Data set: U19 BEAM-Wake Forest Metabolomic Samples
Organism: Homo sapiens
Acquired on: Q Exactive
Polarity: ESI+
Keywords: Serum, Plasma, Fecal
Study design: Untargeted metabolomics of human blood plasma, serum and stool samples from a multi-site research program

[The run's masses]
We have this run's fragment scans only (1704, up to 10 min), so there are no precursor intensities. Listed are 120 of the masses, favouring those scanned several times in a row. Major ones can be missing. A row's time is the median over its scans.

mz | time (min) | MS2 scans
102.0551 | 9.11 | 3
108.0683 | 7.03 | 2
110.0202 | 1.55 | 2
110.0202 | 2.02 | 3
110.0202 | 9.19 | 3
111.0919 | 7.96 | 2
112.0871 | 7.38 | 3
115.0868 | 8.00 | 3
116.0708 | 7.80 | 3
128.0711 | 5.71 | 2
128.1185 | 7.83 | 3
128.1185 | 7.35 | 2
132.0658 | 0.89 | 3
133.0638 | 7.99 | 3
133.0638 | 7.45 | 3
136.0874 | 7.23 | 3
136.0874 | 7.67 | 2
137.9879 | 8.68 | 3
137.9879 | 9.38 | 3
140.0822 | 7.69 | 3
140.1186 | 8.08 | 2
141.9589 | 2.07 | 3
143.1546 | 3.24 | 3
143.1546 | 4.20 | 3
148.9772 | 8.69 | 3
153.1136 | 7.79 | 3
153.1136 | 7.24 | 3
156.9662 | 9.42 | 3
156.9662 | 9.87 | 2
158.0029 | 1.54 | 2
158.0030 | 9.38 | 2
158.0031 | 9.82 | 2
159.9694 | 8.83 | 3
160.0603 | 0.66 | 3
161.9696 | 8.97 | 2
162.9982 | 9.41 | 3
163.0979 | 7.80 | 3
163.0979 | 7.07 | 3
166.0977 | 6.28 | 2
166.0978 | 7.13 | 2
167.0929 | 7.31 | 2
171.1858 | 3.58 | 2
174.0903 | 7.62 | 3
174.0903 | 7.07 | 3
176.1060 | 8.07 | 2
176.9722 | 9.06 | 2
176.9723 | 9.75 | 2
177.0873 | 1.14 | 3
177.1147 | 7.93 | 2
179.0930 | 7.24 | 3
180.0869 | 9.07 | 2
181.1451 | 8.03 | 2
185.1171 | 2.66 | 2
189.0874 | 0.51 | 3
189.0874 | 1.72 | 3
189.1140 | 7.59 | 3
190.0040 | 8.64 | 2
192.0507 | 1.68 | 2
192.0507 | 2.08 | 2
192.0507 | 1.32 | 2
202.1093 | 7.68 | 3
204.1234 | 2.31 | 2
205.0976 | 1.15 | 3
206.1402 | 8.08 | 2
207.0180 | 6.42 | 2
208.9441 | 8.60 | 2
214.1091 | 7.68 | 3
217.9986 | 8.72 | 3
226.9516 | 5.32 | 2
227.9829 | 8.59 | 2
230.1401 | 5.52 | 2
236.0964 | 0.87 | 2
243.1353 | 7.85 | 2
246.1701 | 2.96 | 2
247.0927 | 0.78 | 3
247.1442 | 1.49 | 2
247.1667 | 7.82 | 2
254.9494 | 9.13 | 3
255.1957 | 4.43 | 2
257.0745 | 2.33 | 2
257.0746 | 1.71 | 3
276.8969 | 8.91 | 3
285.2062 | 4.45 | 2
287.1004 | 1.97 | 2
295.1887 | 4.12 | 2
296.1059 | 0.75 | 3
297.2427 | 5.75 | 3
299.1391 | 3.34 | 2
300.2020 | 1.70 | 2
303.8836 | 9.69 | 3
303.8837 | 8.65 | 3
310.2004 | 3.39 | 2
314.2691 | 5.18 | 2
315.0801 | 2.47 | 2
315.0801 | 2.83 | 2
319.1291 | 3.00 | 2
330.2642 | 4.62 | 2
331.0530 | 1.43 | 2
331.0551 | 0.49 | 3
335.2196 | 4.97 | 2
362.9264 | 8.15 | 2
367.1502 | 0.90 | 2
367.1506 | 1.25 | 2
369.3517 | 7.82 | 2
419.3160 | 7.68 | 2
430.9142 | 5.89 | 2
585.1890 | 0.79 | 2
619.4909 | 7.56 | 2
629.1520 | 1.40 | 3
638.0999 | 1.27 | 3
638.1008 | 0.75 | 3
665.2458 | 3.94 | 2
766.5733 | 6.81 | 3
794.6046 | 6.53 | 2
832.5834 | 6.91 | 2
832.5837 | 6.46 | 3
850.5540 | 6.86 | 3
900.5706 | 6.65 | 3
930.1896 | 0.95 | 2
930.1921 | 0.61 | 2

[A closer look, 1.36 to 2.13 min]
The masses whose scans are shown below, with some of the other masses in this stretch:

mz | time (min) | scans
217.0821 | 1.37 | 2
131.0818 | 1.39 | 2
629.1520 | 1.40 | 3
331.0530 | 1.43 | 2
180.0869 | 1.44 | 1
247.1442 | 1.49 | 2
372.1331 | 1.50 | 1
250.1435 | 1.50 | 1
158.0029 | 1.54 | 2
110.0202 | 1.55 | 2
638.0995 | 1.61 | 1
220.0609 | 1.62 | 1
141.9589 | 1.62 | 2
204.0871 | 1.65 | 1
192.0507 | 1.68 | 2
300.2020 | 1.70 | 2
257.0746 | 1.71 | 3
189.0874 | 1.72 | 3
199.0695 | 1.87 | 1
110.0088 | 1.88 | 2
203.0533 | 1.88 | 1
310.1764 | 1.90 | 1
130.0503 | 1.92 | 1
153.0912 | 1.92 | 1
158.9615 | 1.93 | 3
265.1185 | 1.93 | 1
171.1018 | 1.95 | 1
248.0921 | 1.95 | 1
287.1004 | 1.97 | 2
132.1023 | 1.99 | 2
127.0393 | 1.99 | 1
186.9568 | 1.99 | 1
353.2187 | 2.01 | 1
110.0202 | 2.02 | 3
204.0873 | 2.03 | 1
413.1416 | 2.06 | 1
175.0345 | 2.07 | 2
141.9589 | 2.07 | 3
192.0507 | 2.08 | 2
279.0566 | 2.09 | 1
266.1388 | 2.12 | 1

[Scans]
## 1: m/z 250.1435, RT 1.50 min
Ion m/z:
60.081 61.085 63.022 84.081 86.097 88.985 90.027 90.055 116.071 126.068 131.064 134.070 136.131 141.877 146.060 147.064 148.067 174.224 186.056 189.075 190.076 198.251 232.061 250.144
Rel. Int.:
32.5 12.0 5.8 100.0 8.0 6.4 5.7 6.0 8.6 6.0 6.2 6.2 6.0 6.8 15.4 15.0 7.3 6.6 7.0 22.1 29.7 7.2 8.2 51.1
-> By mass alone: 116.071 C5H10NO2+, 90.055 C3H8NO2+, 86.097 C5H12N+, 84.081 C5H10N+, 60.081 C3H10N+. Often a marker: 84.081 (lysine or pipecolate immonium); isomers are possible. Formula candidates: C14H20NO3+ 0.16.

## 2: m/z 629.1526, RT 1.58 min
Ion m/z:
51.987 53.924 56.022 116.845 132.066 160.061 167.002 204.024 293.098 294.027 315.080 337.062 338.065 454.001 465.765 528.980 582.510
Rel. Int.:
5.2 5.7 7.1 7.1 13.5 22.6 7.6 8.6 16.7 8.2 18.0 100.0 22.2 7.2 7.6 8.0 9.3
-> By mass alone: 160.061 C6H10NO4+, 132.066 C5H10NO3+.

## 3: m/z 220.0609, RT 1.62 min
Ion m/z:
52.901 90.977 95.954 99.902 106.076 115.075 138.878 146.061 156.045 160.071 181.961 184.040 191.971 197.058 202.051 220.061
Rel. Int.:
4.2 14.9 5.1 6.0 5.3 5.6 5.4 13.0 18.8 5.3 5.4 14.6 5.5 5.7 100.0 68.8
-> Precursor loses H2O to 202.051, 2 H2O to 184.040, CH2O2 + H2O to 156.045, C2H2O3 to 146.061. Formula candidates: C11H10NO4+ 0.95. If right, neutral C11H9NO4, [M+H]+. If C11H10NO4+: assigned product ions: 202.051 C11H8NO3+, 184.040 C11H6NO2+, 156.045 C10H6NO+, 146.061 C9H8NO+.

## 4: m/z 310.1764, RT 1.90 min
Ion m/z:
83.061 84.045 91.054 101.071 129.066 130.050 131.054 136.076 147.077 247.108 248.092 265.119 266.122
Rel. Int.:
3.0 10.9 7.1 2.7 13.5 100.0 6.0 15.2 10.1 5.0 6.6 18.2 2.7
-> Best ion formula, uncertain: C15H24N3O4+. Confidence 0.89. Class: Carboxylic acids and derivatives.
Fragment ions: 265.119 C13H17N2O4+ loss of C2H7N; 247.108 C13H15N2O3+; 147.077 C5H11N2O3+; 136.076 C8H10NO+; 130.050 C5H8NO3+; 129.066 C5H9N2O2+; 91.054 C7H7+; 84.045 C4H6NO+

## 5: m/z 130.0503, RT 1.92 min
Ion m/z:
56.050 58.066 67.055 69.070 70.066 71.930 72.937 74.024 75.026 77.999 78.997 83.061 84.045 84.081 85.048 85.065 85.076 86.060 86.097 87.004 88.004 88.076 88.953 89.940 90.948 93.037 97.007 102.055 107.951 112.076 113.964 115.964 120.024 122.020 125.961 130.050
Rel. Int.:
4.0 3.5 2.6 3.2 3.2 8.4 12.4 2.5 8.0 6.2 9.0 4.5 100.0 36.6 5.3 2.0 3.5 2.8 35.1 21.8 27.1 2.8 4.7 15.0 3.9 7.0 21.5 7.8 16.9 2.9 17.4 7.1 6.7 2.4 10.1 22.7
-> Composition C5H8NO3+; not identified further. Possibly formed in the source. Much of the strong signal is not assigned to this ion.

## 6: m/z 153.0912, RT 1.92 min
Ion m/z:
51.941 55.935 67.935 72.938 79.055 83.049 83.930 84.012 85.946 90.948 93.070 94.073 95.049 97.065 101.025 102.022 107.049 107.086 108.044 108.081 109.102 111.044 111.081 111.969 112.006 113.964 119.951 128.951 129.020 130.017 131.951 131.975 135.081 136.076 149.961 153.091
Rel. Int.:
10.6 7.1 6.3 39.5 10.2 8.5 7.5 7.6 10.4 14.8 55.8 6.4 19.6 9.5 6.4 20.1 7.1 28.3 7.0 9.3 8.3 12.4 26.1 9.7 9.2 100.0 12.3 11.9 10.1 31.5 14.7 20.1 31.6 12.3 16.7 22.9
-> Likely formula C9H12O2 ([M+H]+, ion C9H13O2+). Much of the strong signal is not assigned to this ion.

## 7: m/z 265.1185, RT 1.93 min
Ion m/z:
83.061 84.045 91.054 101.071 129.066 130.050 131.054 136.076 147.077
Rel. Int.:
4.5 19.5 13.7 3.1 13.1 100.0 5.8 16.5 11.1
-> [M+H]+ of Phenylacetylglutamine (C13H16N2O4); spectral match. NC(=O)CCC(NC(=O)Cc1ccccc1)C(=O)O. Belongs to Organic acids and derivatives / Carboxylic acids and derivatives.
Fragment ions: 147.077 C5H11N2O3+ from *NC(CCC(N)=O)C(=O)O; 136.076 C8H10NO+ from *NC(=O)Cc1ccccc1; 130.050 C5H8NO3+ from *C(CCC(N)=O)C(=O)O; 129.066 C5H9N2O2+; 101.071 C4H9N2O+; 91.054 C7H7+ benzyl/tropylium; 84.045 C4H6NO+; 83.061 C4H7N2+

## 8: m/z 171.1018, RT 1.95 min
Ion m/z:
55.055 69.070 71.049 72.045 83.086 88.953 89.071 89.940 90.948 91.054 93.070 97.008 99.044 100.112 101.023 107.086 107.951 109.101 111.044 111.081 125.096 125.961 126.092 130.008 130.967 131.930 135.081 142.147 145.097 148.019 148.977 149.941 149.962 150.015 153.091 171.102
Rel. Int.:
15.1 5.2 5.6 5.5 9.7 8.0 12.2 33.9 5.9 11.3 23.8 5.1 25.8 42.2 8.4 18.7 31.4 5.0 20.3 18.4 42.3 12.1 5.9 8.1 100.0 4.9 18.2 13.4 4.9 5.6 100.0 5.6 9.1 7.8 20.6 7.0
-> Likely formula C9H14O3 ([M+H]+, ion C9H15O3+). Much of the strong signal is not assigned to this ion.

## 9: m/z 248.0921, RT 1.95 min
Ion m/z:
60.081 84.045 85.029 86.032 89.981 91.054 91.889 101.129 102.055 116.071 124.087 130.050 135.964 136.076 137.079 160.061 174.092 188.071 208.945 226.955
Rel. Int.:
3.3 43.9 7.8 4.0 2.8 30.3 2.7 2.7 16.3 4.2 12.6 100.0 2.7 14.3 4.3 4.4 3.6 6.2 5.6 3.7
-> [M+H-H2O]+ of C13H15NO5; a weak lead is N-Phenylacetylglutamic acid, O=C(O)CCC(NC(=O)Cc1ccccc1)C(=O)O or something close to it. Confidence 0.61. Class: Carboxylic acids and derivatives.
Fragment ions: 188.071 C11H10NO2+ loss of C2H4O2; 160.061 C6H10NO4+ loss of C7H4; 136.076 C8H10NO+; 130.050 C5H8NO3+; 116.071 C5H10NO2+; 102.055 C4H8NO2+; 91.054 C7H7+; 85.029 C4H5O2+; 84.045 C4H6NO+
Structure candidates for C13H15NO5 [M+H-H2O]+, most likely first: 43% N-Phenylacetylglutamic acid, O=C(O)CCC(NC(=O)Cc1ccccc1)C(=O)O; 57% not listed

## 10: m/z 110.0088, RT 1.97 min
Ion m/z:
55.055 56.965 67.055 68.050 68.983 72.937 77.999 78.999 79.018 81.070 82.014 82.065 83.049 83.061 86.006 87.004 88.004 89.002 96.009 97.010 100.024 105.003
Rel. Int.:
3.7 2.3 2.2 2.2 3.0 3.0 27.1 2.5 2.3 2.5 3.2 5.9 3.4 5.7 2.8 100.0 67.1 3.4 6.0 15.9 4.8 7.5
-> Probably not a sample metabolite as such: magnesium adduct ion, MgC3H4NO2+. A better scan would help confirm this. Confidence 0.92.

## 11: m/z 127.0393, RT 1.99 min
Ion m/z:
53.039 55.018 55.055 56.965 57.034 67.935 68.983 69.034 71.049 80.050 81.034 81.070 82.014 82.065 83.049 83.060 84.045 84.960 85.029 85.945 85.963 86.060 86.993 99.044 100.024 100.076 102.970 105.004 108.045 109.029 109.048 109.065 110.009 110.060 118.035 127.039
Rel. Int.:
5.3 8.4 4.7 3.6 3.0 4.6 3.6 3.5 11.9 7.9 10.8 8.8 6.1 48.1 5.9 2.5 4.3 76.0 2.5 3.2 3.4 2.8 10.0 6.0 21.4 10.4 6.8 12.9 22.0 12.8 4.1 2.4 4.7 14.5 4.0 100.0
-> Composition C6H7O3+; not identified further. A better scan would help confirm this. Much of the strong signal is not assigned to this ion.

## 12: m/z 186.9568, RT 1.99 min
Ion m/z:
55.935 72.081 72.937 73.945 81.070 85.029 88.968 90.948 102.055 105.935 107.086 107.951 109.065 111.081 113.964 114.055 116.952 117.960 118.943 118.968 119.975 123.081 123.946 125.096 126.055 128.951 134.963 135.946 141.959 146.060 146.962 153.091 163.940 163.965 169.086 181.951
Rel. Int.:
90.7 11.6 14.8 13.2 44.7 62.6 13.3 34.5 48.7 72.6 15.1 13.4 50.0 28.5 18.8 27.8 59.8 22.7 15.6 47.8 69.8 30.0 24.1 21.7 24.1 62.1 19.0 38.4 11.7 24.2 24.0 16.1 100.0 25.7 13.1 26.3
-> Likely inorganic or metal-containing ion. Confidence 0.80.

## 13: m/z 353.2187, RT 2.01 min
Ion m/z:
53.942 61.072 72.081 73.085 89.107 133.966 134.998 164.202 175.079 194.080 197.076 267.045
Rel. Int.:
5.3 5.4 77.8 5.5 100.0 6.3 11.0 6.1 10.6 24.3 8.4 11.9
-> Best ion formula, uncertain: C17H29N4O4+. Another ion of the same compound would help confirm this. Confidence 0.54.
Fragment ions: 194.080 C8H10N4O2+•; 89.107 C4H13N2+; 72.081 C4H10N+

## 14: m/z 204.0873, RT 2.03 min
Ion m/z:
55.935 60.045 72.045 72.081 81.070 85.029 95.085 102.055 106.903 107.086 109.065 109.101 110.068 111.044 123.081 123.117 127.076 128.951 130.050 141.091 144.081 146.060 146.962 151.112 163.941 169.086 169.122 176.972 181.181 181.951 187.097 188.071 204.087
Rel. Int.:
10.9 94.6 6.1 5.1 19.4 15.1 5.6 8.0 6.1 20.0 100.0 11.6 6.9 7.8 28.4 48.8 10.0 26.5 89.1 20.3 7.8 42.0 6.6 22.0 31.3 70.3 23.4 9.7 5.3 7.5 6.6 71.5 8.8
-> By mass alone: 141.091 C8H13O2+, 130.050 C5H8NO3+, 127.076 C7H11O2+, 111.044 C6H7O2+, 102.055 C4H8NO2+, 85.029 C4H5O2+, 72.081 C4H10N+, 72.045 C3H6NO+, 60.045 C2H6NO+.

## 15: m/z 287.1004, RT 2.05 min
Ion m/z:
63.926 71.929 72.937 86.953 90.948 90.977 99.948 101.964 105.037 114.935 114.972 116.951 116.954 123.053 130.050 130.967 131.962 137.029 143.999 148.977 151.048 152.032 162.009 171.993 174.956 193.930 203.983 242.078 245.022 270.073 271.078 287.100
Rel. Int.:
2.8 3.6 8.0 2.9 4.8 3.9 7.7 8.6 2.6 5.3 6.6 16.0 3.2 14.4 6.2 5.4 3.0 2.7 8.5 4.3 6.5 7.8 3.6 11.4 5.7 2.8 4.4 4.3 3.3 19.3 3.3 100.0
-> Elutes with scan 7, and the two masses fit one molecule, C13H16N2O4, as [M+H]+ there and [M+Na]+ here. [M+Na]+ of C13H16N2O4, probably Phenylacetylglutamine, NC(=O)CCC(NC(=O)Cc1ccccc1)C(=O)O.

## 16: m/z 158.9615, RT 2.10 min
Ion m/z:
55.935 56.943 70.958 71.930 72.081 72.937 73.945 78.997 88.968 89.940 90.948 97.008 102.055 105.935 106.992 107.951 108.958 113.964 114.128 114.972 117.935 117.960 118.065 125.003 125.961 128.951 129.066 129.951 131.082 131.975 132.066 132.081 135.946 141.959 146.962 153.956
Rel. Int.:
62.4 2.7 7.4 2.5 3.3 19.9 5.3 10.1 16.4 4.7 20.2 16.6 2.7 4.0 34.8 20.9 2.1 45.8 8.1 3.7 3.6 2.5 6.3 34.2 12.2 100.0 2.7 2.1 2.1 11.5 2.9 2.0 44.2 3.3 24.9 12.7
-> Likely salt cluster ion. Confidence 0.80.

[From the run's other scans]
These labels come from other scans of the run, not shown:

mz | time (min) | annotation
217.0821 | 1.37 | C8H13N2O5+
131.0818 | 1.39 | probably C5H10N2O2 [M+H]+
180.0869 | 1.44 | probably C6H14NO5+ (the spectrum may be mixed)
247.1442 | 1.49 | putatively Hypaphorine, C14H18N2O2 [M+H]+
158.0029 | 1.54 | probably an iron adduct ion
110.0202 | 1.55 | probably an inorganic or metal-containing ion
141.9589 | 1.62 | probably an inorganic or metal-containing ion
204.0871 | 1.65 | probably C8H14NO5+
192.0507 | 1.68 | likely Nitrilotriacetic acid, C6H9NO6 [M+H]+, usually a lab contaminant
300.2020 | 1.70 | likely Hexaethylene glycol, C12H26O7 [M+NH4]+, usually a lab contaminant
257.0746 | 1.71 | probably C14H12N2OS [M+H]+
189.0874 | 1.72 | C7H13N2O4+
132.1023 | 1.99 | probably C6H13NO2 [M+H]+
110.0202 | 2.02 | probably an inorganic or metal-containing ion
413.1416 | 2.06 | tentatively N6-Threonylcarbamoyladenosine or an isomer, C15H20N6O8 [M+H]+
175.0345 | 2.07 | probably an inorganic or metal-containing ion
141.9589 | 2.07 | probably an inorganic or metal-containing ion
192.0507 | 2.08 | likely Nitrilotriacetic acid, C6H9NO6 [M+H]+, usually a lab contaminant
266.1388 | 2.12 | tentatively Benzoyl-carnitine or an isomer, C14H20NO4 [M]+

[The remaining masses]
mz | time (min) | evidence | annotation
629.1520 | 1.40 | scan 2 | unlabelled
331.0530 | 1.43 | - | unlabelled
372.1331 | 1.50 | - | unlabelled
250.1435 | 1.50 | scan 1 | unlabelled
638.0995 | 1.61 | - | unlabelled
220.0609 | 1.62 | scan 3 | unlabelled
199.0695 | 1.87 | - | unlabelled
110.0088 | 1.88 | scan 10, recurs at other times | probably a magnesium adduct ion (perhaps background, or a peak's tail)
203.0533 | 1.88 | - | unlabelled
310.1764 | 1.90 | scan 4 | tentatively C15H24N3O4+
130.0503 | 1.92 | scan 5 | probably C5H8NO3+ (the spectrum may be mixed)
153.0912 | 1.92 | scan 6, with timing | probably [M+H-H2O]+ of the molecule that gives 171.1018 (C9H14O3)
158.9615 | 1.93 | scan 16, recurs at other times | probably a salt cluster ion (perhaps background, or a peak's tail)
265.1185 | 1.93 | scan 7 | putatively Phenylacetylglutamine, C13H16N2O4 [M+H]+
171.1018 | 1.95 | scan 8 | probably C9H14O3 [M+H]+ (the spectrum may be mixed)
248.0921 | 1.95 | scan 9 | tentatively N-Phenylacetylglutamic acid or an isomer, C13H15NO5 [M+H-H2O]+
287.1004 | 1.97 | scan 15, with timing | probably [M+Na]+ of the molecule that gives 265.1185 (putatively Phenylacetylglutamine)
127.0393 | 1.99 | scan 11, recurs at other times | probably C6H7O3+ (the spectrum may be mixed) (perhaps background, or a peak's tail)
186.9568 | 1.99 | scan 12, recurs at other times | probably an inorganic or metal-containing ion (perhaps background, or a peak's tail)
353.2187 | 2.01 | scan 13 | tentatively C17H29N4O4+
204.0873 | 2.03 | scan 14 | unlabelled
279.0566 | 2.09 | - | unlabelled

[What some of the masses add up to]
- At 1.93 min, 2 masses probably come from one molecule, putatively Phenylacetylglutamine (C13H16N2O4): 265.1185 [M+H]+ and 287.1004 [M+Na]+.
- At 1.95 min, 2 masses probably come from one molecule, C9H14O3: 171.1018 [M+H]+ and 153.0912 [M+H-H2O]+.